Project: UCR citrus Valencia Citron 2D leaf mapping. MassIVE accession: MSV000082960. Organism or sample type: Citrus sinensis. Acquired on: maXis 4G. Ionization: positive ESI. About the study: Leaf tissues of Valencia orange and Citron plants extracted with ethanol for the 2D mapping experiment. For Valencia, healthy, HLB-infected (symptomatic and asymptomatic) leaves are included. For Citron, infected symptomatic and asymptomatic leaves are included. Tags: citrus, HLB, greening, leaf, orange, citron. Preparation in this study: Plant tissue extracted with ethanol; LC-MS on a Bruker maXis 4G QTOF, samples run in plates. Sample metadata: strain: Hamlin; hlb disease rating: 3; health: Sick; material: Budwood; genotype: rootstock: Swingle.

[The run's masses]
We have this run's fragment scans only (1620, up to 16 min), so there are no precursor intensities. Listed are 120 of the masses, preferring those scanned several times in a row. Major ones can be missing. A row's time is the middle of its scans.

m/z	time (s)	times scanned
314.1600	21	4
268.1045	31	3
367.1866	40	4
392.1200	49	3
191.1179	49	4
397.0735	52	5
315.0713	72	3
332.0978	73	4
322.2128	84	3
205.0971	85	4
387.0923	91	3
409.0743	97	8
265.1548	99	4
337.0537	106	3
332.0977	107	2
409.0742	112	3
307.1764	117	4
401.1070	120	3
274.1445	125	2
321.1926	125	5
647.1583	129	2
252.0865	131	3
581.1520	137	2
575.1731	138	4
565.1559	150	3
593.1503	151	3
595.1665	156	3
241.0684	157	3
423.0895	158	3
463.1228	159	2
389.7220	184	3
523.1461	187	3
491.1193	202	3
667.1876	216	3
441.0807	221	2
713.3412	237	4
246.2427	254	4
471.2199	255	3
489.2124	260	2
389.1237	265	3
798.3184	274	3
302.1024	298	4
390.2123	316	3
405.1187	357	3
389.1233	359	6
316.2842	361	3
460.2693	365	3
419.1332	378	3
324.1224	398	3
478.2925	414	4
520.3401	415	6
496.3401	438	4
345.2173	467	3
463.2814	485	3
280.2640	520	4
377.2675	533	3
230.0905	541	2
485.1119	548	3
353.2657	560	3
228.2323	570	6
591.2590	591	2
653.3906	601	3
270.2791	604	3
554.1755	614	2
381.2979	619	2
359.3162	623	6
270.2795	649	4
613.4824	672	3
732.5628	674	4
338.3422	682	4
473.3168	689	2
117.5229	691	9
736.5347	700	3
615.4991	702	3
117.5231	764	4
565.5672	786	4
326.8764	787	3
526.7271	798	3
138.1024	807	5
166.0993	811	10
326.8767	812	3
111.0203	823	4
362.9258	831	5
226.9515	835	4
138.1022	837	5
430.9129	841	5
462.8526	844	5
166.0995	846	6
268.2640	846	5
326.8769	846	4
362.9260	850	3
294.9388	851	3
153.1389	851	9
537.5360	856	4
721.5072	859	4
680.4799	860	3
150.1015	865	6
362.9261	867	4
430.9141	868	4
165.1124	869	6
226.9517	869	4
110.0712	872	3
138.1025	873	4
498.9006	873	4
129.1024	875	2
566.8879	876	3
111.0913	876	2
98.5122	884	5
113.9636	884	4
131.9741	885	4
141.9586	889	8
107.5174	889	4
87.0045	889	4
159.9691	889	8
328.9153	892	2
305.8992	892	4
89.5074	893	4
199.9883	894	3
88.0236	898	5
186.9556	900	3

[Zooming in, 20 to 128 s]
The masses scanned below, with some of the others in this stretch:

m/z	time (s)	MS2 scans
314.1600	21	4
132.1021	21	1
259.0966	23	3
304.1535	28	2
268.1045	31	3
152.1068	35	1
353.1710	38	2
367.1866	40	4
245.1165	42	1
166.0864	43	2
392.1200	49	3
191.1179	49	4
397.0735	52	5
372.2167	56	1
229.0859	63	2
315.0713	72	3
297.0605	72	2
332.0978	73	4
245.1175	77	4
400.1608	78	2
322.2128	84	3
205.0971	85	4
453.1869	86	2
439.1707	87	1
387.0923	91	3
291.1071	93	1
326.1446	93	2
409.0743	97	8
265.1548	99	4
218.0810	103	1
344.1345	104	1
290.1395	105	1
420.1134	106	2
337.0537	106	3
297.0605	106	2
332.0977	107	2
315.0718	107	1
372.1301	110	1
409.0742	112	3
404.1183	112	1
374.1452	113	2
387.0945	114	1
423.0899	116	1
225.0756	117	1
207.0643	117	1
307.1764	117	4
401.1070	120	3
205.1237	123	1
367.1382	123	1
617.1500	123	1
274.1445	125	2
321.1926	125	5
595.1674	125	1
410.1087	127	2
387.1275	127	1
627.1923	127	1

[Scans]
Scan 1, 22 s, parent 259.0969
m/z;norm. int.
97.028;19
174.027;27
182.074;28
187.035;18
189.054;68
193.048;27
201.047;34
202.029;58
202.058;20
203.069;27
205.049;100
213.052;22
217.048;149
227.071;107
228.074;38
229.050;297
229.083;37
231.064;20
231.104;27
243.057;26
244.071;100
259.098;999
Assigned ions: 229.050 C13H9O4+, 227.071 C14H11O3+, 217.048 C12H9O4+, 205.049 C11H9O4+. Ion formula C15H15O4+; adduct and structure open.

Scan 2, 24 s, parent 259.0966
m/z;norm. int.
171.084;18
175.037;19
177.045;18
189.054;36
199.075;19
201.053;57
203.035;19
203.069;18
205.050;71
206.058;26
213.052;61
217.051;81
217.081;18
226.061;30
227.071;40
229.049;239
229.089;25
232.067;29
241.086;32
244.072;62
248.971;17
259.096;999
Ion formula C15H15O4+; adduct and structure open.

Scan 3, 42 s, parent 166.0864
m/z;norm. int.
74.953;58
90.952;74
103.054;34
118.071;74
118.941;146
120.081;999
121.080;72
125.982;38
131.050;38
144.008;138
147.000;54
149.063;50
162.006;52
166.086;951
Ion formula C9H12NO2+; adduct and structure open.

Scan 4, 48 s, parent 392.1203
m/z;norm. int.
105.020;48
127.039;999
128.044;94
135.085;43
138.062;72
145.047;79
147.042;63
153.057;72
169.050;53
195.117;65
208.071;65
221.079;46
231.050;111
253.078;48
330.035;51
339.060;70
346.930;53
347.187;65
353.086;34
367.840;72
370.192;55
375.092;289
Peaks explained: 375.092 C15H19O11+, 231.050 C9H11O7+, 169.050 C8H9O4+, 127.039 C6H7O3+. Ion C15H22NO11+, likely [M+NH4]+ of C15H18O11; structure open.
Possible structures for C15H18O11 [M+NH4]+ (probability): 0.18 O=C(O)CC(=O)OCC1OC(Oc2cc(O)cc(O)c2)C(O)C(O)C1O (in silico) | 0.82 other

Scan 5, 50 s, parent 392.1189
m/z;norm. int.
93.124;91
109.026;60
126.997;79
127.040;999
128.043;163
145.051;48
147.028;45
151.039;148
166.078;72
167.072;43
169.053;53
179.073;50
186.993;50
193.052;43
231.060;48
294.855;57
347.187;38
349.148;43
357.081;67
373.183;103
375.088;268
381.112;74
Assigned ions: 357.081 C15H17O10+, 151.039 C8H7O3+, 127.040 C6H7O3+. Ion C15H22NO11+, likely [M+NH4]+ of C15H18O11; structure open.
Possible structures for C15H18O11 [M+NH4]+ (probability): 0.18 O=C(O)CC(=O)OCC1OC(Oc2cc(O)cc(O)c2)C(O)C(O)C1O (in silico) | 0.82 other

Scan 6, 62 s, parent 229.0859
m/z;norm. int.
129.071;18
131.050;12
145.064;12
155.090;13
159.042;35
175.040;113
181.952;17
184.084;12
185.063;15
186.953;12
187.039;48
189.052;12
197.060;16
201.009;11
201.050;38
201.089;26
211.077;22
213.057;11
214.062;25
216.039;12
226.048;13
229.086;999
Ion formula C14H13O3+; adduct and structure open.
Possible structures for C14H12O3 [M+H]+ (probability): 0.14 2,2-dimethylpyrano[2,3-b]chromen-5-one, CC1(C)C=Cc2c(oc3ccccc3c2=O)O1 | 0.08 Seselin, CC1(C)C=Cc2c(ccc3ccc(=O)oc23)O1 | 0.78 other

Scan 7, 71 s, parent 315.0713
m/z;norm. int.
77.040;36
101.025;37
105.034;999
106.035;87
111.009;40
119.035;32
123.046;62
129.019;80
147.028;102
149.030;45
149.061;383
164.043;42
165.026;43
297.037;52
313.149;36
Ion formula C13H15O9+; adduct and structure open. This ion alone may not settle the call.

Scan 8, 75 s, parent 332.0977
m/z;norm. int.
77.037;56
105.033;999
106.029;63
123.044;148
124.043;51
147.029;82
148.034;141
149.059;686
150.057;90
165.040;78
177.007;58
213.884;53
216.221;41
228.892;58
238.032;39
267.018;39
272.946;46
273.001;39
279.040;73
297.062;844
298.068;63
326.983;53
Fragments: 297.062 C13H13O8+, 105.033 C7H5O+. Ion C13H18NO9+, likely [M+NH4]+ of C13H14O9; structure open.
Possible structures for C13H14O9 [M+NH4]+ (probability): 0.50 2-benzoyloxy-3,4,5-trihydroxyhexanedioic acid, O=C(OC(C(=O)O)C(O)C(O)C(O)C(=O)O)c1ccccc1 | 0.04 O=C(OC(C(O)C(=O)O)C(O)C(O)C(=O)O)c1ccccc1 (in silico) | 0.46 other

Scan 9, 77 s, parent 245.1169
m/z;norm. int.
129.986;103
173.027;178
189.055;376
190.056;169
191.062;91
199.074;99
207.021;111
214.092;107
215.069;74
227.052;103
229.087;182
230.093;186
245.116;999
Ion formula C15H17O3+; adduct and structure open.
Possible structures for C15H16O3 [M+H]+ (probability): 0.34 Osthole, COc1ccc2ccc(=O)oc2c1CC=C(C)C | 0.66 other

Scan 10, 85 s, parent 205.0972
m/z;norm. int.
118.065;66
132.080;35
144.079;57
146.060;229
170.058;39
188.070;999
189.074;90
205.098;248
Neutral formula C11H12N2O2 ([M+H]+); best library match Tryptophan, SMILES NC(Cc1c[nH]c2ccccc12)C(=O)O. Alternative with the same formula: O=C(O)CNCc1c[nH]c2ccccc12. Belongs to Organoheterocyclic compounds > Indoles and derivatives.

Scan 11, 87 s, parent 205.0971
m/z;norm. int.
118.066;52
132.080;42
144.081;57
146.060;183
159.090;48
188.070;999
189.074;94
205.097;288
[M+H]+ of Tryptophan (C11H12N2O2); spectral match. NC(Cc1c[nH]c2ccccc12)C(=O)O The isomer O=C(O)CNCc1c[nH]c2ccccc12 fits about as well.

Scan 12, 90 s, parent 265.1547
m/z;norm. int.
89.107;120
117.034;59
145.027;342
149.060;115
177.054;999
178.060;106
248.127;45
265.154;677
[M+H]+ of Feruloylputrescine (C14H20N2O3); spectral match. COc1cc(C=CC(=O)NCCCCN)ccc1O. Belongs to Phenylpropanoids and polyketides > Cinnamic acids and derivatives.

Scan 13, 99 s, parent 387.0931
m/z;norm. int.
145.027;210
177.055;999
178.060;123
Assigned ions: 177.055 C10H9O3+, 145.027 C9H5O2+. Ion C16H19O11+, likely [M+H]+ of C16H18O11; structure open.

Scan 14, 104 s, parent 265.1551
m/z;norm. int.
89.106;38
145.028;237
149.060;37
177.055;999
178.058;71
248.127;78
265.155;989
Feruloylputrescine, C14H20N2O3, [M+H]+, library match (level 2). SMILES COc1cc(C=CC(=O)NCCCCN)ccc1O. Compound class: Phenylpropanoids and polyketides > Cinnamic acids and derivatives.

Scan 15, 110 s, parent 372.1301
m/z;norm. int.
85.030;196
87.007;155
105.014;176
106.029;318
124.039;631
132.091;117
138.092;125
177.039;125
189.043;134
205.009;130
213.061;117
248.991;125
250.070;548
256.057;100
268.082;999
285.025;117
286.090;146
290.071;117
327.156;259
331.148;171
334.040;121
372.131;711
Ion C16H22NO9+, likely [M+H]+ of C16H21NO9; structure open. This scan alone may not settle the call.
Possible structures for C16H21NO9 [M+H]+ (probability): 0.11 CC(C)(OC1OC(COC(=O)c2cccnc2)C(O)C(O)C1O)C(=O)O (in silico) | 0.89 other

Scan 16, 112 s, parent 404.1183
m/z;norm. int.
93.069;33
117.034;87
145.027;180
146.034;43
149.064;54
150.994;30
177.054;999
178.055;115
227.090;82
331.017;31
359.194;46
Likely O-Feruloylgalactaric acid, COc1cc(C=CC(=O)OC(C(=O)O)C(O)C(O)C(O)C(=O)O)ccc1O (C16H18O11, [M+NH4]+).
Possible structures for C16H18O11 [M+NH4]+ (probability): 0.78 O-Feruloylgalactaric acid, COc1cc(C=CC(=O)OC(C(=O)O)C(O)C(O)C(O)C(=O)O)ccc1O | 0.22 other

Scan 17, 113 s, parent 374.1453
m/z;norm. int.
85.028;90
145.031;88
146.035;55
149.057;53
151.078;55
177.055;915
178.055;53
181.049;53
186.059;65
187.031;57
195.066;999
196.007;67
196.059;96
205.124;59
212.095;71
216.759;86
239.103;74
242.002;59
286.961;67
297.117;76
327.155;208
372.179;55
Ion C16H24NO9+, likely [M+NH4]+ of C16H20O9; structure open.

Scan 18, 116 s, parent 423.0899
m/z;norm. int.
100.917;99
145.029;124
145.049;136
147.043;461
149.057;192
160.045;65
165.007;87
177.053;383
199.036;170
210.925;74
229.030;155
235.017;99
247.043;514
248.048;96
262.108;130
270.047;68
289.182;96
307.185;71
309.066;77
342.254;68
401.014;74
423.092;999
Ion C17H20NaO11+, likely [M+Na]+ of C17H20O11; structure open.
Possible structures for C17H20O11 [M+Na]+ (probability): 0.37 COc1cc(C=CC(=O)OC(C(=O)O)C(O)C(OC)C(O)C(=O)O)ccc1O | 0.63 other

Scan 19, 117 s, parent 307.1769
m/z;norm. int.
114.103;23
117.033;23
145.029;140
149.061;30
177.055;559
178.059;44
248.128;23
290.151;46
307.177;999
C15H22N4O3, seen as [M+H]+. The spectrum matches Feruloyl agmatine, COc1cc(C=CC(=O)NCCCCN=C(N)N)ccc1O (MSI level 2). Belongs to Cinnamic acids and derivatives.

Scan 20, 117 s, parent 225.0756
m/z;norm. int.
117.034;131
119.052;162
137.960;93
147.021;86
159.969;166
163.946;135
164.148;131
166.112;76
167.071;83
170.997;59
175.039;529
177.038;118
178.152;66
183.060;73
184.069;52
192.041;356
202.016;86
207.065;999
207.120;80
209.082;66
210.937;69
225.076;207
Fragment formulas: 207.065 C11H11O4+, 175.039 C10H7O3+, 167.071 C9H11O3+, 117.034 C8H5O+. [M+H]+ of C11H12O5; a weak lead is Sinapic acid, COc1cc(C=CC(=O)O)cc(OC)c1O or something close to it.
Possible structures for C11H12O5 [M+H]+ (probability): 0.43 Sinapic acid, COc1cc(C=CC(=O)O)cc(OC)c1O | 0.07 3-(3-hydroxy-4,5-dimethoxyphenyl)prop-2-enoic acid, COc1cc(C=CC(=O)O)cc(O)c1OC | 0.03 3-(2-hydroxy-3,4-dimethoxyphenyl)prop-2-enoic acid, COc1ccc(C=CC(=O)O)c(O)c1OC | 0.47 other

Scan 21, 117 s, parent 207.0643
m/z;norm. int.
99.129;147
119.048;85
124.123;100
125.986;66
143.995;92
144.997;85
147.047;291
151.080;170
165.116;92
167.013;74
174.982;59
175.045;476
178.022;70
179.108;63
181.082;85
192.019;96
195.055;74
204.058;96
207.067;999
Ion formula C11H11O4+; adduct and structure open. This scan alone may not settle the call.

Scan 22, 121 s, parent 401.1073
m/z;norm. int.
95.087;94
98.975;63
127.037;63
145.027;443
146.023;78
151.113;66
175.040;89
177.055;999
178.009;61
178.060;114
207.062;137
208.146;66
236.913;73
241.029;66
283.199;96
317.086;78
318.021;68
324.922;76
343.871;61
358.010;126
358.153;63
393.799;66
Comes out with scan 18, and together they fit one molecule, C17H20O11, as [M+Na]+ there and [M+H]+ here. That would make the ion C17H21O11+.
Possible structures for C17H20O11 [M+H]+ (probability): 0.17 COc1cc(C=CC(=O)OC(C(=O)O)C(O)C(OC)C(O)C(=O)O)ccc1O | 0.83 other

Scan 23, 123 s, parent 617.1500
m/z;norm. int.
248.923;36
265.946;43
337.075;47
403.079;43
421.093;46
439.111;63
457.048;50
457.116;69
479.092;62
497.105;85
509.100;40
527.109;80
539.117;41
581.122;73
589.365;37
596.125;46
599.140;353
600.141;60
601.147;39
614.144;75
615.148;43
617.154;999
Ion formula probably C27H30NaO15+.
Possible structures for C27H30O15 [M+Na]+ (probability): 0.10 Vicenin 2, O=c1cc(-c2ccc(O)cc2)oc2c(C3OC(CO)C(O)C(O)C3O)c(O)c(C3OC(CO)C(O)C(O)C3O)c(O)c12 | 0.05 O=c1c(-c2ccc(O)cc2)coc2c(C3OC(CO)C(O)C(O)C3O)c(O)c(C3OC(CO)C(O)C(O)C3O)c(O)c12 | 0.85 other

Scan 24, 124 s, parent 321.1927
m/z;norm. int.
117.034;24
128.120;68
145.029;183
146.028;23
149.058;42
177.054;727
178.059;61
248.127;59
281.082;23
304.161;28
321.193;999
Assigned ions: 248.127 C14H18NO3+, 177.054 C10H9O3+, 145.029 C9H5O2+. Ion C16H25N4O3+, likely [M+H]+ of C16H24N4O3; structure open. Class: Cinnamic acids and derivatives.
Possible structures for C16H24N4O3 [M+H]+ (probability): 0.20 CN=C(N)NCCCCNC(=O)C=Cc1ccc(O)c(OC)c1 (in silico) | 0.80 other

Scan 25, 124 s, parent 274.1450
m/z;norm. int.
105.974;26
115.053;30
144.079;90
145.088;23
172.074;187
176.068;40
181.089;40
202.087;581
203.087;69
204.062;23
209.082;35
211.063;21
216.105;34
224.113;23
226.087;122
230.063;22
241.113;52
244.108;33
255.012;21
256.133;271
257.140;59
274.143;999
Assigned product ions: 256.133 C16H18NO2+, 202.087 C12H12NO2+. Ion C16H20NO3+, likely [M+H]+ of C16H19NO3; structure open. Class: Quinolines and derivatives.
Possible structures (probability): 0.14 COc1c(CC2OC2(C)C)c(=O)n(C)c2ccccc12 as [M+H]+ | 0.11 Edulinine, COc1c(CC(O)C(C)(C)O)c(=O)n(C)c2ccccc12 as [M+H-H2O]+ | 0.11 Orijanone, COc1c(CC(=O)C(C)C)c(=O)n(C)c2ccccc12 as [M+H]+ | 0.06 COc1c2c(nc3c(C)cccc13)OC(C(C)(C)O)C2 as [M+H]+ (in silico) | 0.58 other

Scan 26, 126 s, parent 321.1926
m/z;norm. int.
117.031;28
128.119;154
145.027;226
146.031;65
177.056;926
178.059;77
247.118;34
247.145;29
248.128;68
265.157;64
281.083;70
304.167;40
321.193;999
Peaks explained: 248.128 C14H18NO3+, 177.056 C10H9O3+, 128.119 C6H14N3+. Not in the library, but it fragments like Feruloyl agmatine (COc1cc(C=CC(=O)NCCCCN=C(N)N)ccc1O) offset by +14.0157 = +CH2. Likely C16H24N4O3, observed as [M+H]+. The scaffold is a hypothesis.

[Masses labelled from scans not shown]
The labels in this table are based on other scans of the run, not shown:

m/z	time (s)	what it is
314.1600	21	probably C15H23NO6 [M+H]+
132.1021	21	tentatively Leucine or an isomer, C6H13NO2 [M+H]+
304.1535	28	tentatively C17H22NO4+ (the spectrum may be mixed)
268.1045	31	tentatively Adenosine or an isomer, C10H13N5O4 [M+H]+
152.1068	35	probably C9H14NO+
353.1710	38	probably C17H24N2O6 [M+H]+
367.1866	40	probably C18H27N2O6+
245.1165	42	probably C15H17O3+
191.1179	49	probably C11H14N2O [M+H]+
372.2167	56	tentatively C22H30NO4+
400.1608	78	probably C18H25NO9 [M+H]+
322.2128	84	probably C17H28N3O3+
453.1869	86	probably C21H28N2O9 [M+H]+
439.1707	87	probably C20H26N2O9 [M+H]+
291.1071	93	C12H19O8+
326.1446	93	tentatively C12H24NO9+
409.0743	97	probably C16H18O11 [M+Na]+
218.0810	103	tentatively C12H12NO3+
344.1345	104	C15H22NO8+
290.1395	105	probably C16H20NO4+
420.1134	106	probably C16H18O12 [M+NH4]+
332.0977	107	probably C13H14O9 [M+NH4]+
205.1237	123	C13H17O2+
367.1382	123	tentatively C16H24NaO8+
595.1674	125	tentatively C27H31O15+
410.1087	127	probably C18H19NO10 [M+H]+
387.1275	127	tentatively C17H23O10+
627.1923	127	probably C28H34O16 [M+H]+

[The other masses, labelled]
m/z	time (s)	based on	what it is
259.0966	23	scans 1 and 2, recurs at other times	C15H15O4+ (perhaps background, or a peak's tail)
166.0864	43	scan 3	C9H12NO2+
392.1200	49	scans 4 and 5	probably C15H18O11 [M+NH4]+
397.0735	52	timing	probably [M+Na]+ of the molecule that gives 392.1200 (C15H18O11)
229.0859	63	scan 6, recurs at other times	C14H13O3+ (perhaps background, or a peak's tail)
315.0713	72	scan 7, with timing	probably [M+H]+ of the molecule that gives 332.0978 (C13H14O9)
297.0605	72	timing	probably [M+H-H2O]+ of the molecule that gives 332.0978 (C13H14O9)
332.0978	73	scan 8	probably C13H14O9 [M+NH4]+
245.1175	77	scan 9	C15H17O3+
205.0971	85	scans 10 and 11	putatively Tryptophan or an isomer, C11H12N2O2 [M+H]+
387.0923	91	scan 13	probably C16H18O11 [M+H]+
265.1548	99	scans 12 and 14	putatively Feruloylputrescine, C14H20N2O3 [M+H]+
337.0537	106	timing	probably [M+Na]+ of the molecule that gives 332.0977 (C13H14O9)
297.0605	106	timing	probably [M+H-H2O]+ of the molecule that gives 332.0977 (C13H14O9)
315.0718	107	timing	probably [M+H]+ of the molecule that gives 332.0977 (C13H14O9)
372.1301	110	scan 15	probably C16H21NO9 [M+H]+
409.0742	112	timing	probably [M+Na]+ of the molecule that gives 404.1183 (likely O-Feruloylgalactaric acid)
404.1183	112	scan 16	likely O-Feruloylgalactaric acid, C16H18O11 [M+NH4]+
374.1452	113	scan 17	probably C16H20O9 [M+NH4]+
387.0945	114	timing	probably [M+H]+ of the molecule that gives 404.1183 (likely O-Feruloylgalactaric acid)
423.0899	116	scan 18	probably C17H20O11 [M+Na]+
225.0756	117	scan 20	tentatively Sinapic acid or an isomer, C11H12O5 [M+H]+
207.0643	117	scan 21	probably C11H11O4+
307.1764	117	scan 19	putatively Feruloyl agmatine, C15H22N4O3 [M+H]+
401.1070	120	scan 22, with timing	probably [M+H]+ of the molecule that gives 423.0899 (C17H20O11)
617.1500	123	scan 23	tentatively C27H30NaO15+
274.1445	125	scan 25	probably C16H19NO3 [M+H]+
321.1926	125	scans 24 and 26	probably C16H24N4O3 [M+H]+

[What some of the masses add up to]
- At 49 s, 2 masses probably come from one molecule, C15H18O11: 392.1200 [M+NH4]+ and 397.0735 [M+Na]+.
- At 73 s, 3 masses probably come from one molecule, C13H14O9: 332.0978 [M+NH4]+, 315.0713 [M+H]+ and 297.0605 [M+H-H2O]+.
- At 107 s, 4 masses probably come from one molecule, C13H14O9: 332.0977 [M+NH4]+, 315.0718 [M+H]+, 337.0537 [M+Na]+ and 297.0605 [M+H-H2O]+.
- At 112 s, 3 masses probably come from one molecule, likely O-Feruloylgalactaric acid (C16H18O11): 404.1183 [M+NH4]+, 387.0945 [M+H]+ and 409.0742 [M+Na]+.
- At 116 s, 2 masses probably come from one molecule, C17H20O11: 423.0899 [M+Na]+ and 401.1070 [M+H]+.